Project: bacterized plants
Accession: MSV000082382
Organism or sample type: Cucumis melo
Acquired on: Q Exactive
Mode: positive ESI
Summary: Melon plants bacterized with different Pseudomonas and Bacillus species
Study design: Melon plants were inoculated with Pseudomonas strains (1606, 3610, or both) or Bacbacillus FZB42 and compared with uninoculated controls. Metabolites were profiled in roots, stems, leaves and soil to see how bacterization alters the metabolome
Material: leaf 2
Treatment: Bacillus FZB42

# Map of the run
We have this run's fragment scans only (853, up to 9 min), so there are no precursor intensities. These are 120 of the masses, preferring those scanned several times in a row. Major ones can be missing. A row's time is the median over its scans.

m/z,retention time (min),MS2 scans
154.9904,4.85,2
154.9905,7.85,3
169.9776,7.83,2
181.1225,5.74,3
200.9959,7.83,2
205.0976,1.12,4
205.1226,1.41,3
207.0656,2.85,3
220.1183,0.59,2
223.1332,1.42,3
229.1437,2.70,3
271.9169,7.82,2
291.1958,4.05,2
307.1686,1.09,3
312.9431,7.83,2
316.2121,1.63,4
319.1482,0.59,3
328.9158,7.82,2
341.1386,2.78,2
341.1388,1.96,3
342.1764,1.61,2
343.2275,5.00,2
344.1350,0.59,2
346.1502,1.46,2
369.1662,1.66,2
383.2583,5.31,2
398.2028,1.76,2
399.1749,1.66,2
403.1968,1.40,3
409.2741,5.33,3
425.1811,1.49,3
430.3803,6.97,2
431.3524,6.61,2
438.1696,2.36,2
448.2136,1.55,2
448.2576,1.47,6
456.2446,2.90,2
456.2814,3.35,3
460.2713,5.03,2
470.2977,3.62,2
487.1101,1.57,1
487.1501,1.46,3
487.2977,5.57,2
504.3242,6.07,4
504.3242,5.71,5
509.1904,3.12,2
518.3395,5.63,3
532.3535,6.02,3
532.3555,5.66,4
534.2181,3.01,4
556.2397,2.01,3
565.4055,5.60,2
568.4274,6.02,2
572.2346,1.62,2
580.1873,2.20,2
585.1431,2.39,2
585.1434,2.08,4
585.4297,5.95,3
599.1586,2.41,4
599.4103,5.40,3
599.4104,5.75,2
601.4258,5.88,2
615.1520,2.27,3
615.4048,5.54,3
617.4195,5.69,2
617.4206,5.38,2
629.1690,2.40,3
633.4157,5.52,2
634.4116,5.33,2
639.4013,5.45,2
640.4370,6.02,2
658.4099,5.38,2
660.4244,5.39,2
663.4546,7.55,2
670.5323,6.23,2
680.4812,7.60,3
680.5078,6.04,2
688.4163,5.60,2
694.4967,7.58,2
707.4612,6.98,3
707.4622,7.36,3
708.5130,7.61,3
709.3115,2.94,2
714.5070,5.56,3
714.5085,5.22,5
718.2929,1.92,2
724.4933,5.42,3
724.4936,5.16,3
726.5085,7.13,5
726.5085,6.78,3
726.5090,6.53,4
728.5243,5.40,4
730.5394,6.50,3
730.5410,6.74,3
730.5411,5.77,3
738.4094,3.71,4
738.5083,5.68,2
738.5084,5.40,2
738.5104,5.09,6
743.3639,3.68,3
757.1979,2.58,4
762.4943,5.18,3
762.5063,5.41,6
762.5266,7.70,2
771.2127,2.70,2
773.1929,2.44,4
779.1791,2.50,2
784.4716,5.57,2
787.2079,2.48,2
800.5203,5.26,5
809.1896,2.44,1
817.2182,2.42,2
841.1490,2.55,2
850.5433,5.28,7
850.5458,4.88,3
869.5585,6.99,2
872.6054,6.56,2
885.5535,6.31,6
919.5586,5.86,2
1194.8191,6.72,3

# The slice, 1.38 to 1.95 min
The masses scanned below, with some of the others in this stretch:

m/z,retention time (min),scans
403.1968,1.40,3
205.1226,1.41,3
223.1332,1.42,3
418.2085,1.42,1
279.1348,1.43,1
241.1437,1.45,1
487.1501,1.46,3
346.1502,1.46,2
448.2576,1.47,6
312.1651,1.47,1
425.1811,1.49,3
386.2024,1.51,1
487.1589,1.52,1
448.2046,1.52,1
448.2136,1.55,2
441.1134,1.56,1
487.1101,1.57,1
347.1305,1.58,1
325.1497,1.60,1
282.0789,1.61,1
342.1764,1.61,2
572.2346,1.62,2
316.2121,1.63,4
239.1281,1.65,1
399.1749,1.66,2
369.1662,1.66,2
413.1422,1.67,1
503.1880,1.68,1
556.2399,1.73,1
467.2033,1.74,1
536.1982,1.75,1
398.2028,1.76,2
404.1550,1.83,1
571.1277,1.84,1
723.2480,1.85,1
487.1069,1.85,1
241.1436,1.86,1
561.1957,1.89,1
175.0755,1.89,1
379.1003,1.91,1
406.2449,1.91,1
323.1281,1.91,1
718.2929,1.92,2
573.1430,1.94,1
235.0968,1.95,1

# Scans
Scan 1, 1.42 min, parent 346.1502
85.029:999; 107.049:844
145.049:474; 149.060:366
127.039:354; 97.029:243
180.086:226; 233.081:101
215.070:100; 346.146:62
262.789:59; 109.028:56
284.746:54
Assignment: Tentatively O=C(O)CCc1ccc(OC2OC(CO)C(O)C(O)C2O)cc1 or a related isomer (C15H20O8, [M+NH4]+). Confidence 0.59. Likely class: Organooxygen compounds.
Peaks:
85.029 = C4H5O2+
97.029 = C5H5O2+
107.049 = C7H7O+
109.028 = C6H5O2+
127.039 = C6H7O3+
145.049 = C6H9O4+
149.060 = C9H9O2+
215.070 = C13H11O3+
233.081 = C13H13O4+
346.146 = precursor

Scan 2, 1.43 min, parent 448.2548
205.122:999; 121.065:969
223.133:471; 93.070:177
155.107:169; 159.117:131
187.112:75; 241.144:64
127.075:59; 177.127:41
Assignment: Ion formula probably C21H38NO9+. Confidence 0.60.
Peaks:
93.070 = C7H9+
121.065 = C8H9O+
127.075 = C7H11O2+
155.107 = C9H15O2+
159.117 = C12H15+
177.127 = C12H17O+
187.112 = C13H15O+
205.122 = C13H17O2+
223.133 = C13H19O3+
241.144 = C13H21O4+

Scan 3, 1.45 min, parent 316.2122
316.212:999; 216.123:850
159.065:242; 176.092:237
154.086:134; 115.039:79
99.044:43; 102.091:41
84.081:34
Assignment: Tentatively COC(=O)CCC(=O)OCCN1C(C)(C)CC(O)CC1(C)C (C16H29NO5, [M+H]+). Confidence 0.65.
Peaks:
84.081 = C5H10N+
99.044 = C5H7O2+
102.091 = C5H12NO+
115.039 = C5H7O3+
154.086 = C8H12NO2+
159.065 = C7H11O4+
176.092 = C7H14NO4+
216.123 = C10H18NO4+
316.212 = precursor
Ranked candidates for C16H29NO5 [M+H]+:
COC(=O)CCC(=O)OCCN1C(C)(C)CC(O)CC1(C)C (0.65)
C=C(CC(=O)OC)OOCCN1C(C)(C)CC(O)CC1(C)C (0.06)
COC(=O)CCC(=O)OCCN1C(C)(C)CCC(O)C1(C)C (0.03)
none of these (0.26)

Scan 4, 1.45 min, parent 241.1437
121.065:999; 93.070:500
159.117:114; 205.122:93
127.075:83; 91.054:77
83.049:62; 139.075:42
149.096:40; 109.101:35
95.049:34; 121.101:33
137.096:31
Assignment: Likely formula C13H20O4 ([M+H]+, ion C13H21O4+). Confidence 0.83.
Peaks:
83.049 = C5H7O+
91.054 = C7H7+
93.070 = C7H9+
121.065 = C8H9O+
127.075 = C7H11O2+
139.075 = C8H11O2+
159.117 = C12H15+
205.122 = C13H17O2+

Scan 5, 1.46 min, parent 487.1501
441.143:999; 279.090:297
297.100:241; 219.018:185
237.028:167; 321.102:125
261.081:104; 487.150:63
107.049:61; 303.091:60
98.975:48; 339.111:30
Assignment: Mass differences fit CH2O2 to 441.143. Small ions: 107.049 C7H7O+. Candidate ion formulas, none certain: C19H27N4O9S+, score 0.24. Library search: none.

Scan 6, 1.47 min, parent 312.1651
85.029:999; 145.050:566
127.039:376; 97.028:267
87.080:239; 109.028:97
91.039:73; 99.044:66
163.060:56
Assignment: Likely formula C12H22O8 ([M+NH4]+, ion C12H26NO8+). Confidence 1.00.
Peaks:
85.029 = C4H5O2+
87.080 = C5H11O+
91.039 = C3H7O3+
97.028 = C5H5O2+
99.044 = C5H7O2+
109.028 = C6H5O2+
127.039 = C6H7O3+
145.050 = C6H9O4+
163.060 = C6H11O5+

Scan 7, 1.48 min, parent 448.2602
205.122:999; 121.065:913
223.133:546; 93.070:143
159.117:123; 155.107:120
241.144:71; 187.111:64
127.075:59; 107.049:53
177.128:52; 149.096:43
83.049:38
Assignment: Small ions: 159.117 C12H15+, 155.107 C9H15O2+, 127.075 C7H11O2+, 121.065 C8H9O+, 107.049 C7H7O+, 93.070 C7H9+. No confident formula. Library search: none.

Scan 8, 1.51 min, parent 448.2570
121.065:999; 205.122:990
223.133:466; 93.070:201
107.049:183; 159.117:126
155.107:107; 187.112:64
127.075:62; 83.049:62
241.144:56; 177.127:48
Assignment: Ion formula probably C21H38NO9+. Confidence 0.60.
Peaks:
83.049 = C5H7O+
93.070 = C7H9+
107.049 = C7H7O+
121.065 = C8H9O+
127.075 = C7H11O2+
155.107 = C9H15O2+
159.117 = C12H15+
177.127 = C12H17O+
187.112 = C13H15O+
205.122 = C13H17O2+
223.133 = C13H19O3+
241.144 = C13H21O4+

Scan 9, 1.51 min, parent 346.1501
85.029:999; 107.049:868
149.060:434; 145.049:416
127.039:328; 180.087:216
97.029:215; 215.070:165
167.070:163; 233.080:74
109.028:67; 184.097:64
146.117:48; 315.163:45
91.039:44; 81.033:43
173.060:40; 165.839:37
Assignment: Ion formula C15H24NO8+; adduct and structure open. Confidence 1.00. Likely class: Organooxygen compounds.
Peaks:
81.033 = C5H5O+
85.029 = C4H5O2+
91.039 = C3H7O3+
97.029 = C5H5O2+
107.049 = C7H7O+
109.028 = C6H5O2+
127.039 = C6H7O3+
145.049 = C6H9O4+
149.060 = C9H9O2+
167.070 = C9H11O3+
173.060 = C11H9O2+
180.087 = C6H14NO5+
184.097 = C9H14NO3+
215.070 = C13H11O3+
233.080 = C13H13O4+

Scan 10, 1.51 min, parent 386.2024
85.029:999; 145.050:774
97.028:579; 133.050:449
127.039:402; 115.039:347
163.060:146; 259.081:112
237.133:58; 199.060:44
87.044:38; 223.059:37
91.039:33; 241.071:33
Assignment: Likely formula C15H28O10 ([M+NH4]+, ion C15H32NO10+). Confidence 1.00.
Peaks:
85.029 = C4H5O2+
97.028 = C5H5O2+
115.039 = C5H7O3+
127.039 = C6H7O3+
133.050 = C5H9O4+
145.050 = C6H9O4+
163.060 = C6H11O5+
199.060 = C9H11O5+
237.133 = C10H21O6+
Ranked candidates for C15H28O10 [M+NH4]+:
CCCCOC1OC(COC2OCC(O)C(O)C2O)C(O)C(O)C1O (in silico) (0.07)
CCC(C)OC1OC(COC2OCC(O)C(O)C2O)C(O)C(O)C1O (in silico) (0.05)
CC(C)COC1OC(COC2OCC(O)C(O)C2O)C(O)C(O)C1O (in silico) (0.04)
none of these (0.84)

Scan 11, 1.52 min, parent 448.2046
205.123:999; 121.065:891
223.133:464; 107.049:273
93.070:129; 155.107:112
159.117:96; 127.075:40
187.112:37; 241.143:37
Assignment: Small ions: 159.117 C12H15+, 155.107 C9H15O2+, 121.065 C8H9O+, 107.049 C7H7O+, 93.070 C7H9+. Candidate ion formulas, none certain: C28H31ClNO2+, score 0.10. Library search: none.

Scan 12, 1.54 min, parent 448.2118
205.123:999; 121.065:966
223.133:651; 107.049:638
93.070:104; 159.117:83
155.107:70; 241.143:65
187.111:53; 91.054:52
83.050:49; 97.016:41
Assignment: Candidate ion formulas, none certain: C27H30NO5+, score 0.78. Top candidate: [M+H]+ of C27H29NO5. Under C27H30NO5+: fragments: 241.143 C13H21O4+, 223.133 C13H19O3+, 205.123 C13H17O2+, 187.111 C13H15O+, 159.117 C12H15+, 155.107 C9H15O2+, 121.065 C8H9O+, 107.049 C7H7O+, 93.070 C7H9+, 91.054 C7H7+. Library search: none.

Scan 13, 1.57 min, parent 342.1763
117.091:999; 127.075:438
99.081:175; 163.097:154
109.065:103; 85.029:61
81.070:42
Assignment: Likely formula C13H24O9 ([M+NH4]+, ion C13H28NO9+). Confidence 0.99. Likely class: Fatty Acyls.
Peaks:
81.070 = C6H9+
85.029 = C4H5O2+
99.081 = C6H11O+
109.065 = C7H9O+
117.091 = C6H13O2+
127.075 = C7H11O2+
163.097 = C7H15O4+

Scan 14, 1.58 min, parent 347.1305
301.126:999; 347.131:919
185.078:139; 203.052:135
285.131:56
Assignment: Comes out with scan 13, and together they fit one molecule, C13H24O9, as [M+NH4]+ there and [M+Na]+ here. That would make the ion C13H24NaO9+.
Peaks:
185.078 = C7H14NaO4+
203.052 = C6H12NaO6+
285.131 = C12H22NaO6+
301.126 = C12H22NaO7+
347.131 = precursor
Ranked candidates for C13H24O9 [M+Na]+:
O=C(O)C(O)CCCCCOC1OC(CO)C(O)C(O)C1O (in silico) (0.11)
none of these (0.89)

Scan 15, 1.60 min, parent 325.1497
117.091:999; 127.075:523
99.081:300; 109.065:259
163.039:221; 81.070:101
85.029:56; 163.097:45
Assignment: Comes out with scan 13, and together they fit one molecule, C13H24O9, as [M+NH4]+ there and [M+H]+ here. The ion is then C13H25O9+.
Peaks:
81.070 = C6H9+
85.029 = C4H5O2+
99.081 = C6H11O+
109.065 = C7H9O+
117.091 = C6H13O2+
127.075 = C7H11O2+
163.039 = C9H7O3+
163.097 = C7H15O4+

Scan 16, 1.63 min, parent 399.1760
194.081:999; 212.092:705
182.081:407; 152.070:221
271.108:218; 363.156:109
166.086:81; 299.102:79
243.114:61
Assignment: Ion formula probably C18H27N2O8+. Confidence 0.84.
Peaks:
152.070 = C8H10NO2+
166.086 = C9H12NO2+
182.081 = C9H12NO3+
194.081 = C10H12NO3+
212.092 = C10H14NO4+
271.108 = C15H15N2O3+
299.102 = C16H15N2O4+
363.156 = C18H23N2O6+

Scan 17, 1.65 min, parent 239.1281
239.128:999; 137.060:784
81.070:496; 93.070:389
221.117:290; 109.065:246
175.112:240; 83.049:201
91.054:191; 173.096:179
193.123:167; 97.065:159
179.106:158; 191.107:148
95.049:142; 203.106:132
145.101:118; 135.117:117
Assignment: Likely formula C13H18O4 ([M+H]+, ion C13H19O4+). Confidence 0.76.
Peaks:
81.070 = C6H9+
83.049 = C5H7O+
91.054 = C7H7+
93.070 = C7H9+
95.049 = C6H7O+
97.065 = C6H9O+
109.065 = C7H9O+
135.117 = C10H15+
137.060 = C8H9O2+
145.101 = C11H13+
173.096 = C12H13O+
175.112 = C12H15O+
179.106 = C11H15O2+
191.107 = C12H15O2+
193.123 = C12H17O2+
203.106 = C13H15O2+
221.117 = C13H17O3+
239.128 = precursor

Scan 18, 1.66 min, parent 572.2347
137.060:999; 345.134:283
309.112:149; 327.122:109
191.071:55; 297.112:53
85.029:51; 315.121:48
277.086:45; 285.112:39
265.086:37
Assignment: Likely formula C26H34O13 ([M+NH4]+, ion C26H38NO13+). Confidence 1.00.
Peaks:
85.029 = C4H5O2+
137.060 = C8H9O2+
191.071 = C11H11O3+
277.086 = C18H13O3+
297.112 = C18H17O4+
309.112 = C19H17O4+
345.134 = C19H21O6+
Ranked candidates for C26H34O13 [M+NH4]+:
COc1cc(C2OCC(O)(Cc3ccc(OC4OC(CO)C(O)C(O)C4O)c(OC)c3)C2(O)CO)ccc1O (0.06)
COc1cc(CC2(O)COC(c3ccc(OC4OC(CO)C(O)C(O)C4O)c(OC)c3)C2(O)CO)ccc1O (0.04)
none of these (0.90)

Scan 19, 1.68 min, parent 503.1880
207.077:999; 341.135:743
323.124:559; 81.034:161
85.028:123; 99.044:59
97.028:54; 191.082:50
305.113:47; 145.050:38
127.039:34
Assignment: Likely formula C21H30N2O12 ([M+H]+, ion C21H31N2O12+). Confidence 0.94.
Peaks:
81.034 = C5H5O+
85.028 = C4H5O2+
97.028 = C5H5O2+
99.044 = C5H7O2+
191.082 = C10H11N2O2+
207.077 = C10H11N2O3+
305.113 = C15H17N2O5+
323.124 = C15H19N2O6+
341.135 = C15H21N2O7+

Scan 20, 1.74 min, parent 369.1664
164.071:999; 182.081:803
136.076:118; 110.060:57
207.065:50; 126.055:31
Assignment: Ion formula probably C17H25N2O7+. Another ion of the same compound would help confirm this. Confidence 0.85.
Peaks:
110.060 = C6H8NO+
136.076 = C8H10NO+
164.071 = C9H10NO2+
182.081 = C9H12NO3+
207.065 = C11H11O4+

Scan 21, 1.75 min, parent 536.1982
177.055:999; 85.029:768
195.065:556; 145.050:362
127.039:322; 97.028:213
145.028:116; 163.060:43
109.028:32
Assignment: Likely formula C22H30O14 ([M+NH4]+, ion C22H34NO14+). Confidence 1.00. Likely class: Organooxygen compounds.
Peaks:
85.029 = C4H5O2+
97.028 = C5H5O2+
127.039 = C6H7O3+
145.028 = C9H5O2+
145.050 = C6H9O4+
163.060 = C6H11O5+
177.055 = C10H9O3+
195.065 = C10H11O4+
Ranked candidates for C22H30O14 [M+NH4]+:
COc1cc(C=CC(=O)O)ccc1OC1OC(COC2OC(CO)C(O)C(O)C2O)C(O)C(O)C1O (in silico) (0.07)
COc1cc(C=CC(=O)O)ccc1OC1OC(CO)C(OC2OC(CO)C(O)C(O)C2O)C(O)C1O (0.04)
COc1cc(C=CC(=O)O)ccc1OC1OC(CO)C(O)C(O)C1OC1OC(CO)C(O)C(O)C1O (in silico) (0.03)
none of these (0.86)

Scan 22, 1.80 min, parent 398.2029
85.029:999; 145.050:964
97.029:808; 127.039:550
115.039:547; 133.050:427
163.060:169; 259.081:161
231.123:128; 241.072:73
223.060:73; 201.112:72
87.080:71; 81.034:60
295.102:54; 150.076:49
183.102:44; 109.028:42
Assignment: Tentatively C=C(C)CCOC1OC(COC2OCC(O)C(O)C2O)C(O)C(O)C1O or a related isomer (C16H28O10, [M+NH4]+). Confidence 0.52. Likely class: Fatty Acyls.
Peaks:
81.034 = C5H5O+
85.029 = C4H5O2+
87.080 = C5H11O+
97.029 = C5H5O2+
109.028 = C6H5O2+
115.039 = C5H7O3+
127.039 = C6H7O3+
133.050 = C5H9O4+
145.050 = C6H9O4+
150.076 = C5H12NO4+
163.060 = C6H11O5+
183.102 = C10H15O3+
201.112 = C10H17O4+
231.123 = C11H19O5+
295.102 = C11H19O9+
Ranked candidates for C16H28O10 [M+NH4]+:
C=C(C)CCOC1OC(COC2OCC(O)C(O)C2O)C(O)C(O)C1O (0.08)
C=C(C)CCOC1OC(COC2OC(CO)C(O)C2O)C(O)C(O)C1O (0.05)
CCC=CCOC1OC(COC2OCC(O)C(O)C2O)C(O)C(O)C1O (0.05)
none of these (0.82)

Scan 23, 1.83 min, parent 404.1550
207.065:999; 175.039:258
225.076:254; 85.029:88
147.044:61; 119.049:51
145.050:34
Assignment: Ion formula C17H26NO10+; adduct and structure open. Confidence 1.00. Likely class: Organooxygen compounds.
Peaks:
85.029 = C4H5O2+
119.049 = C8H7O+
147.044 = C9H7O2+
175.039 = C10H7O3+
207.065 = C11H11O4+
225.076 = C11H13O5+

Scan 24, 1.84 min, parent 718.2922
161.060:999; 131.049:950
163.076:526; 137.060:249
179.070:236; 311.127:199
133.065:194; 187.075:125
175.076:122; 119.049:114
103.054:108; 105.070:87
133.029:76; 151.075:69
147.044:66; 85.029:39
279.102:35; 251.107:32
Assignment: Likely formula C32H44O17 ([M+NH4]+, ion C32H48NO17+). Confidence 1.00.
Peaks:
103.054 = C8H7+
105.070 = C8H9+
119.049 = C8H7O+
131.049 = C9H7O+
133.029 = C8H5O2+
133.065 = C9H9O+
137.060 = C8H9O2+
147.044 = C9H7O2+
151.075 = C9H11O2+
161.060 = C10H9O2+
163.076 = C10H11O2+
175.076 = C11H11O2+
179.070 = C10H11O3+
187.075 = C12H11O2+
311.127 = C19H19O4+
Ranked candidates for C32H44O17 [M+NH4]+:
COc1cc(C=CCOC2OC(CO)C(O)C(O)C2O)ccc1OC(CO)C(O)c1ccc(OC2OC(CO)C(O)C(O)C2O)c(OC)c1 (0.14)
COc1cc(C=CCO)ccc1OC(CO)C(OC1OC(CO)C(O)C(O)C1O)c1ccc(OC2OC(CO)C(O)C(O)C2O)c(OC)c1 (in silico) (0.03)
none of these (0.83)

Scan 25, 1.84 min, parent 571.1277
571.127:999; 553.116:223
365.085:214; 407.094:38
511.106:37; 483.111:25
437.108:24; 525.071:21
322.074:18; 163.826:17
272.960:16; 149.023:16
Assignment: Ion C19H18F3N10O8+; neutral C19H17F3N10O8, RDBE 15; structure open.
Peaks:
272.960 = C5F3N2O8+
511.106 = C17H14F3N10O6+
525.071 = C18H12F3N8O8+
553.116 = C19H16F3N10O7+
571.127 = precursor

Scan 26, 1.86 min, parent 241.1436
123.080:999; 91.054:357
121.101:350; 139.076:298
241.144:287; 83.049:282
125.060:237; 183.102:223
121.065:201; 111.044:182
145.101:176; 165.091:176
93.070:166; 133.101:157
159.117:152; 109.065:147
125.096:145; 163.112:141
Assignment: Likely formula C13H20O4 ([M+H]+, ion C13H21O4+). Confidence 0.85.
Peaks:
83.049 = C5H7O+
91.054 = C7H7+
93.070 = C7H9+
109.065 = C7H9O+
111.044 = C6H7O2+
121.065 = C8H9O+
121.101 = C9H13+
123.080 = C8H11O+
125.060 = C7H9O2+
125.096 = C8H13O+
133.101 = C10H13+
139.076 = C8H11O2+
145.101 = C11H13+
159.117 = C12H15+
163.112 = C11H15O+
165.091 = C10H13O2+
183.102 = C10H15O3+
241.144 = precursor
Ranked candidates for C13H20O4 [M+H]+:
CC(=O)C=CC1(O)C2(C)COC1(C)CC(O)C2 (0.29)
CC(=O)C=CC1COC(CC(C)=O)CC1(C)O (0.03)
none of these (0.68)

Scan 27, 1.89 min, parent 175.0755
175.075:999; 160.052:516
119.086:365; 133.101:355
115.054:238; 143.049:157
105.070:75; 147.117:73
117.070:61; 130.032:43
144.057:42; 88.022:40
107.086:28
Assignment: Ion formula C11H11O2+; adduct and structure open. Confidence 1.00.
Peaks:
105.070 = C8H9+
115.054 = C9H7+
117.070 = C9H9+
119.086 = C9H11+
143.049 = C10H7O+
160.052 = C10H8O2+•
175.075 = precursor
Ranked candidates:
Dehydrozingerone, COc1cc(C=CC(C)=O)ccc1O as [M+H-H2O]+ (0.27)
8-Methoxynaphthalene-1-ol, COc1cccc2cccc(O)c12 as [M+H]+ (0.06)
none of these (0.67)

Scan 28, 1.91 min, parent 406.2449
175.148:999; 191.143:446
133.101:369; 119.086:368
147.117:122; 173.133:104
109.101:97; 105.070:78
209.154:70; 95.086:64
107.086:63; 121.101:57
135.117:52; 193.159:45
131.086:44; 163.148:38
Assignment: Likely formula C19H32O8 ([M+NH4]+, ion C19H36NO8+). Confidence 0.98.
Peaks:
95.086 = C7H11+
105.070 = C8H9+
107.086 = C8H11+
109.101 = C8H13+
119.086 = C9H11+
121.101 = C9H13+
131.086 = C10H11+
133.101 = C10H13+
135.117 = C10H15+
147.117 = C11H15+
173.133 = C13H17+
175.148 = C13H19+
191.143 = C13H19O+
193.159 = C13H21O+
209.154 = C13H21O2+

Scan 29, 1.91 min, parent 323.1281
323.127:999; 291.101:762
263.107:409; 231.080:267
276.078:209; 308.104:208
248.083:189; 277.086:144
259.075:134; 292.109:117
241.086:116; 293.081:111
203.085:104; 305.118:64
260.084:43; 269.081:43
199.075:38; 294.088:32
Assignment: Ion formula C20H19O4+; adduct and structure open. Confidence 1.00.
Peaks:
199.075 = C13H11O2+
203.085 = C16H11+
231.080 = C17H11O+
241.086 = C15H13O3+
248.083 = C17H12O2+•
259.075 = C18H11O2+
263.107 = C18H15O2+
269.081 = C16H13O4+
276.078 = C18H12O3+•
277.086 = C18H13O3+
291.101 = C19H15O3+
292.109 = C19H16O3+•
293.081 = C18H13O4+
305.118 = C20H17O3+
308.104 = C19H16O4+•
323.127 = precursor

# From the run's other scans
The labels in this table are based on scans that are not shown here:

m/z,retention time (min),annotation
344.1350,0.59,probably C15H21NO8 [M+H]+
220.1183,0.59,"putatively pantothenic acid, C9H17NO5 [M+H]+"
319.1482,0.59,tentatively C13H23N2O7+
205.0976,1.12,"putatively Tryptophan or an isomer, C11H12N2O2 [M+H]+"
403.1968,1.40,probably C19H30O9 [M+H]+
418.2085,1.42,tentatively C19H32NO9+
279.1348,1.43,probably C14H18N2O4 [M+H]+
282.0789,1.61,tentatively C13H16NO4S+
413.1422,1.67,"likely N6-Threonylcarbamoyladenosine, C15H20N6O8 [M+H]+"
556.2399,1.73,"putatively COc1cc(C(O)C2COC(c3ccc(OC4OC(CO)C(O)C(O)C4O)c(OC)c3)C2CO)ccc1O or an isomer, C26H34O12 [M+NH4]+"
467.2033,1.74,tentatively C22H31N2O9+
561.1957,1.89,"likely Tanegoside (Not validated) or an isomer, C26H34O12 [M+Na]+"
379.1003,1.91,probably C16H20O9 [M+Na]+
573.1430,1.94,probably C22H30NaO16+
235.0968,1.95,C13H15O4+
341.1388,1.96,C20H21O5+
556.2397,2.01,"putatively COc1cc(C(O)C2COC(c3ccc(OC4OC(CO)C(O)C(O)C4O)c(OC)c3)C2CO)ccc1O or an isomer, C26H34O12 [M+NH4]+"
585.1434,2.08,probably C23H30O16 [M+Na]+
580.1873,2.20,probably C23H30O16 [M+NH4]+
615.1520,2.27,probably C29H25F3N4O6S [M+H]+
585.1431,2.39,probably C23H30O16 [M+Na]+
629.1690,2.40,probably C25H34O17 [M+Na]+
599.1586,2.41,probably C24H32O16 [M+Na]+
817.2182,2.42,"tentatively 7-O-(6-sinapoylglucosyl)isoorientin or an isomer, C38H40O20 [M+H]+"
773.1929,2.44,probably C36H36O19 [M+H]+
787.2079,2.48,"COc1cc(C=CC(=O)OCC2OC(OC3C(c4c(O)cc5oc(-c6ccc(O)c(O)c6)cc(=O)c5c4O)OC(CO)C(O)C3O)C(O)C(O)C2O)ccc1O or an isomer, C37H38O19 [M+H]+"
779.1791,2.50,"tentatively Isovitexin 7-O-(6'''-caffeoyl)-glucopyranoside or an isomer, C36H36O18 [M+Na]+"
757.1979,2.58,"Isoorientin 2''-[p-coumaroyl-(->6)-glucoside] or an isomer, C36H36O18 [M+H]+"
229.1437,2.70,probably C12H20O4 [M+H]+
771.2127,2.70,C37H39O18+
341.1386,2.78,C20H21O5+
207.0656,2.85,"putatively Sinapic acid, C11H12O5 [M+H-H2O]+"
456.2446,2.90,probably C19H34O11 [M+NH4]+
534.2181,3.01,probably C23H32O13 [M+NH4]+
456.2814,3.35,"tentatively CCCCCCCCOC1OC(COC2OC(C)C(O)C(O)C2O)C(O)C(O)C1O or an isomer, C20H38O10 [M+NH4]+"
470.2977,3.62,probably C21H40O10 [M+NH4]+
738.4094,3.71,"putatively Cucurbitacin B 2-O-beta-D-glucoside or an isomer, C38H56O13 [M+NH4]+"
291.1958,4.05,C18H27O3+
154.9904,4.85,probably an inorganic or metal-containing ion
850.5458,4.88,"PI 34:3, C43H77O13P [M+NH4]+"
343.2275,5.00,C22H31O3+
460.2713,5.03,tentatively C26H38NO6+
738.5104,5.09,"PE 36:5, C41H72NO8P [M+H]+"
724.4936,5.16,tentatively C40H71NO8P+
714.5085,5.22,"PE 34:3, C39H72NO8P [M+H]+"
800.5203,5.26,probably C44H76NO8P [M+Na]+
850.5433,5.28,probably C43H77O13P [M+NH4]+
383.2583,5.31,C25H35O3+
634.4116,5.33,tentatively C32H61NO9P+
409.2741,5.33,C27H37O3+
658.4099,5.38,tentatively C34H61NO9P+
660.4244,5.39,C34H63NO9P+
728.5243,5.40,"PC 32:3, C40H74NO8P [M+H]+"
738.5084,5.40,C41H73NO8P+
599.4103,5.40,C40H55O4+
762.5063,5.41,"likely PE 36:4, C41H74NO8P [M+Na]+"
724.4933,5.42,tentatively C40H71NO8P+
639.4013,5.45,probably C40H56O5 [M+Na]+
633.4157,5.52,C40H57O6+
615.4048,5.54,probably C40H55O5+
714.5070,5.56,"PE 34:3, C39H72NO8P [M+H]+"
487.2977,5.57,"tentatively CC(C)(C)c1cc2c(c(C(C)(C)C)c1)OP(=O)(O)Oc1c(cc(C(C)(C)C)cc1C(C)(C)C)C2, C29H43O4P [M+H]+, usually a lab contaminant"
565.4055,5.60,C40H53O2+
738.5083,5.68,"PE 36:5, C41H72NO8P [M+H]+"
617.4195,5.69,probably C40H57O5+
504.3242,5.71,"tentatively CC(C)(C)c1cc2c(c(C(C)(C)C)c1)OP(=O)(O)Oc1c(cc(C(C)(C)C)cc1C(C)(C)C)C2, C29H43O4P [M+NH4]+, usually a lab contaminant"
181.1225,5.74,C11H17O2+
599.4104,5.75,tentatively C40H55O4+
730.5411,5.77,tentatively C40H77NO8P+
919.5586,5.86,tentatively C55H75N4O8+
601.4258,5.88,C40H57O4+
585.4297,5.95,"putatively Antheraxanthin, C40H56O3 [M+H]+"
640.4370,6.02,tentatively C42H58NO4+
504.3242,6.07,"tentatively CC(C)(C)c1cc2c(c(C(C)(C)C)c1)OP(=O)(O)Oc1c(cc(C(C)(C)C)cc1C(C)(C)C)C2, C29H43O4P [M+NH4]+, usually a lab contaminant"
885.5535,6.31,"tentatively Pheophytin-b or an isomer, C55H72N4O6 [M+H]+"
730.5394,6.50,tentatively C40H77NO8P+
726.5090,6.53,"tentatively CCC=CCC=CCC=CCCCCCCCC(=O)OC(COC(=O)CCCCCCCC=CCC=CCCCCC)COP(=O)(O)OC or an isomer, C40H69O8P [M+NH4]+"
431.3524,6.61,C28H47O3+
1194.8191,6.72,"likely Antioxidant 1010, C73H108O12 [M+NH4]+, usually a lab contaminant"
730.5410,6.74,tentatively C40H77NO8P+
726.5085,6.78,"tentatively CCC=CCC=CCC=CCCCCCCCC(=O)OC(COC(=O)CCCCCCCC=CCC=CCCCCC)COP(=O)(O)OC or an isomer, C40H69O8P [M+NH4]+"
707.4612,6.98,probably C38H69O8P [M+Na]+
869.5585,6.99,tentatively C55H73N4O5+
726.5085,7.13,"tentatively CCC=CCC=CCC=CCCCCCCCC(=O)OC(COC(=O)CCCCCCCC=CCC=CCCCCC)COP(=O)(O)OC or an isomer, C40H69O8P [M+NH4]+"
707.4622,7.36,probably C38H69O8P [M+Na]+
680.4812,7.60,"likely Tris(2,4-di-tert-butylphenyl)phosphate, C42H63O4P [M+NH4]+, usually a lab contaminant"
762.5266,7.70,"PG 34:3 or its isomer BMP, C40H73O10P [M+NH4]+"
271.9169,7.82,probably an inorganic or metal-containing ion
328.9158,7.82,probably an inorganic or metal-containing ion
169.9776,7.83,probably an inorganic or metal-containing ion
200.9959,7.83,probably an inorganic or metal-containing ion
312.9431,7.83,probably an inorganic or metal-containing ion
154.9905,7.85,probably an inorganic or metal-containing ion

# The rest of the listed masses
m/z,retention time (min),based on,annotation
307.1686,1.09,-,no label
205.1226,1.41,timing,probably [M+H-2H2O]+ of the molecule that gives 241.1437 (C13H20O4)
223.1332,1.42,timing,probably [M+H-H2O]+ of the molecule that gives 241.1437 (C13H20O4)
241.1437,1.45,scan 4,probably C13H20O4 [M+H]+
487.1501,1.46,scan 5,no label
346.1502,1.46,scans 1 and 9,"tentatively O=C(O)CCc1ccc(OC2OC(CO)C(O)C(O)C2O)cc1 or an isomer, C15H20O8 [M+NH4]+"
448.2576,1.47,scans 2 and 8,tentatively C21H38NO9+
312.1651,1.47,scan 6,probably C12H22O8 [M+NH4]+
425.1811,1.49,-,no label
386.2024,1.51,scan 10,probably C15H28O10 [M+NH4]+
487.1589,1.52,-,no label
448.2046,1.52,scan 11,no label
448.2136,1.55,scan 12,no label
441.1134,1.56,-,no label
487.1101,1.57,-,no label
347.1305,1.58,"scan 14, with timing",probably [M+Na]+ of the molecule that gives 325.1497 (C13H24O9)
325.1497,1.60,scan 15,probably C13H24O9 [M+H]+
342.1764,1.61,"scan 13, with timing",probably [M+NH4]+ of the molecule that gives 325.1497 (C13H24O9)
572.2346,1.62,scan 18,probably C26H34O13 [M+NH4]+
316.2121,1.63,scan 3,"tentatively COC(=O)CCC(=O)OCCN1C(C)(C)CC(O)CC1(C)C, C16H29NO5 [M+H]+, usually a lab contaminant"
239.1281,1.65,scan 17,probably C13H18O4 [M+H]+
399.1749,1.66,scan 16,tentatively C18H27N2O8+
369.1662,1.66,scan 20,tentatively C17H25N2O7+
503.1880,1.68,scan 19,probably C21H30N2O12 [M+H]+
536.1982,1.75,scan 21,probably C22H30O14 [M+NH4]+
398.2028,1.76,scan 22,"tentatively C=C(C)CCOC1OC(COC2OCC(O)C(O)C2O)C(O)C(O)C1O or an isomer, C16H28O10 [M+NH4]+"
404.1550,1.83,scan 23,C17H26NO10+
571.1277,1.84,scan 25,C19H18F3N10O8+
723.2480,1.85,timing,probably [M+Na]+ of the molecule that gives 718.2929 (C32H44O17)
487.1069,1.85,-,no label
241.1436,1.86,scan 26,probably C13H20O4 [M+H]+
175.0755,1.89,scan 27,C11H11O2+
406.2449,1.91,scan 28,probably C19H32O8 [M+NH4]+
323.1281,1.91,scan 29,C20H19O4+
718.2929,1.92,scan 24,probably C32H44O17 [M+NH4]+
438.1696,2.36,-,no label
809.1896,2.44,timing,probably [M+Na]+ of the molecule that gives 787.2079 (C37H38O19)
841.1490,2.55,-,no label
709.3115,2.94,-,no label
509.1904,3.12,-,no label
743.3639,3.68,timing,probably [M+Na]+ of the molecule that gives 738.4094 (putatively Cucurbitacin B 2-O-beta-D-glucoside or an isomer)
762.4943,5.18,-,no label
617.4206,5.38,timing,probably [M+H]+ of the molecule that gives 639.4013 (C40H56O5)
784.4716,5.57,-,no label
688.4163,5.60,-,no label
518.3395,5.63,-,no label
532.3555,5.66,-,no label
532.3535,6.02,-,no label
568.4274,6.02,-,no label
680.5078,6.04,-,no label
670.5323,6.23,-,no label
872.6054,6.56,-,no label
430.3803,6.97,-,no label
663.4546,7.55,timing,"probably [M+H]+ of the molecule that gives 680.4812 (likely Tris(2,4-di-tert-butylphenyl)phosphate), usually a lab contaminant"
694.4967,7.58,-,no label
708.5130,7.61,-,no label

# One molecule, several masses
- At 1.45 min, 3 masses probably come from one molecule, C13H20O4: 241.1437 [M+H]+, 223.1332 [M+H-H2O]+ and 205.1226 [M+H-2H2O]+.
- At 1.60 min, 3 masses probably come from one molecule, C13H24O9: 325.1497 [M+H]+, 347.1305 [M+Na]+ and 342.1764 [M+NH4]+.
- At 1.92 min, 2 masses probably come from one molecule, C32H44O17: 718.2929 [M+NH4]+ and 723.2480 [M+Na]+.
- At 2.48 min, 2 masses probably come from one molecule, COc1cc(C=CC(=O)OCC2OC(OC3C(c4c(O)cc5oc(-c6ccc(O)c(O)c6)cc(=O)c5c4O)OC(CO)C(O)C3O)C(O)C(O)C2O)ccc1O or an isomer (C37H38O19): 787.2079 [M+H]+ and 809.1896 [M+Na]+.
- At 3.71 min, 2 masses probably come from one molecule, putatively Cucurbitacin B 2-O-beta-D-glucoside or an isomer (C38H56O13): 738.4094 [M+NH4]+ and 743.3639 [M+Na]+.
- At 5.45 min, 2 masses probably come from one molecule, C40H56O5: 639.4013 [M+Na]+ and 617.4206 [M+H]+.
- At 7.60 min, 2 masses probably come from one molecule, likely Tris(2,4-di-tert-butylphenyl)phosphate (C42H63O4P), usually a lab contaminant: 680.4812 [M+NH4]+ and 663.4546 [M+H]+.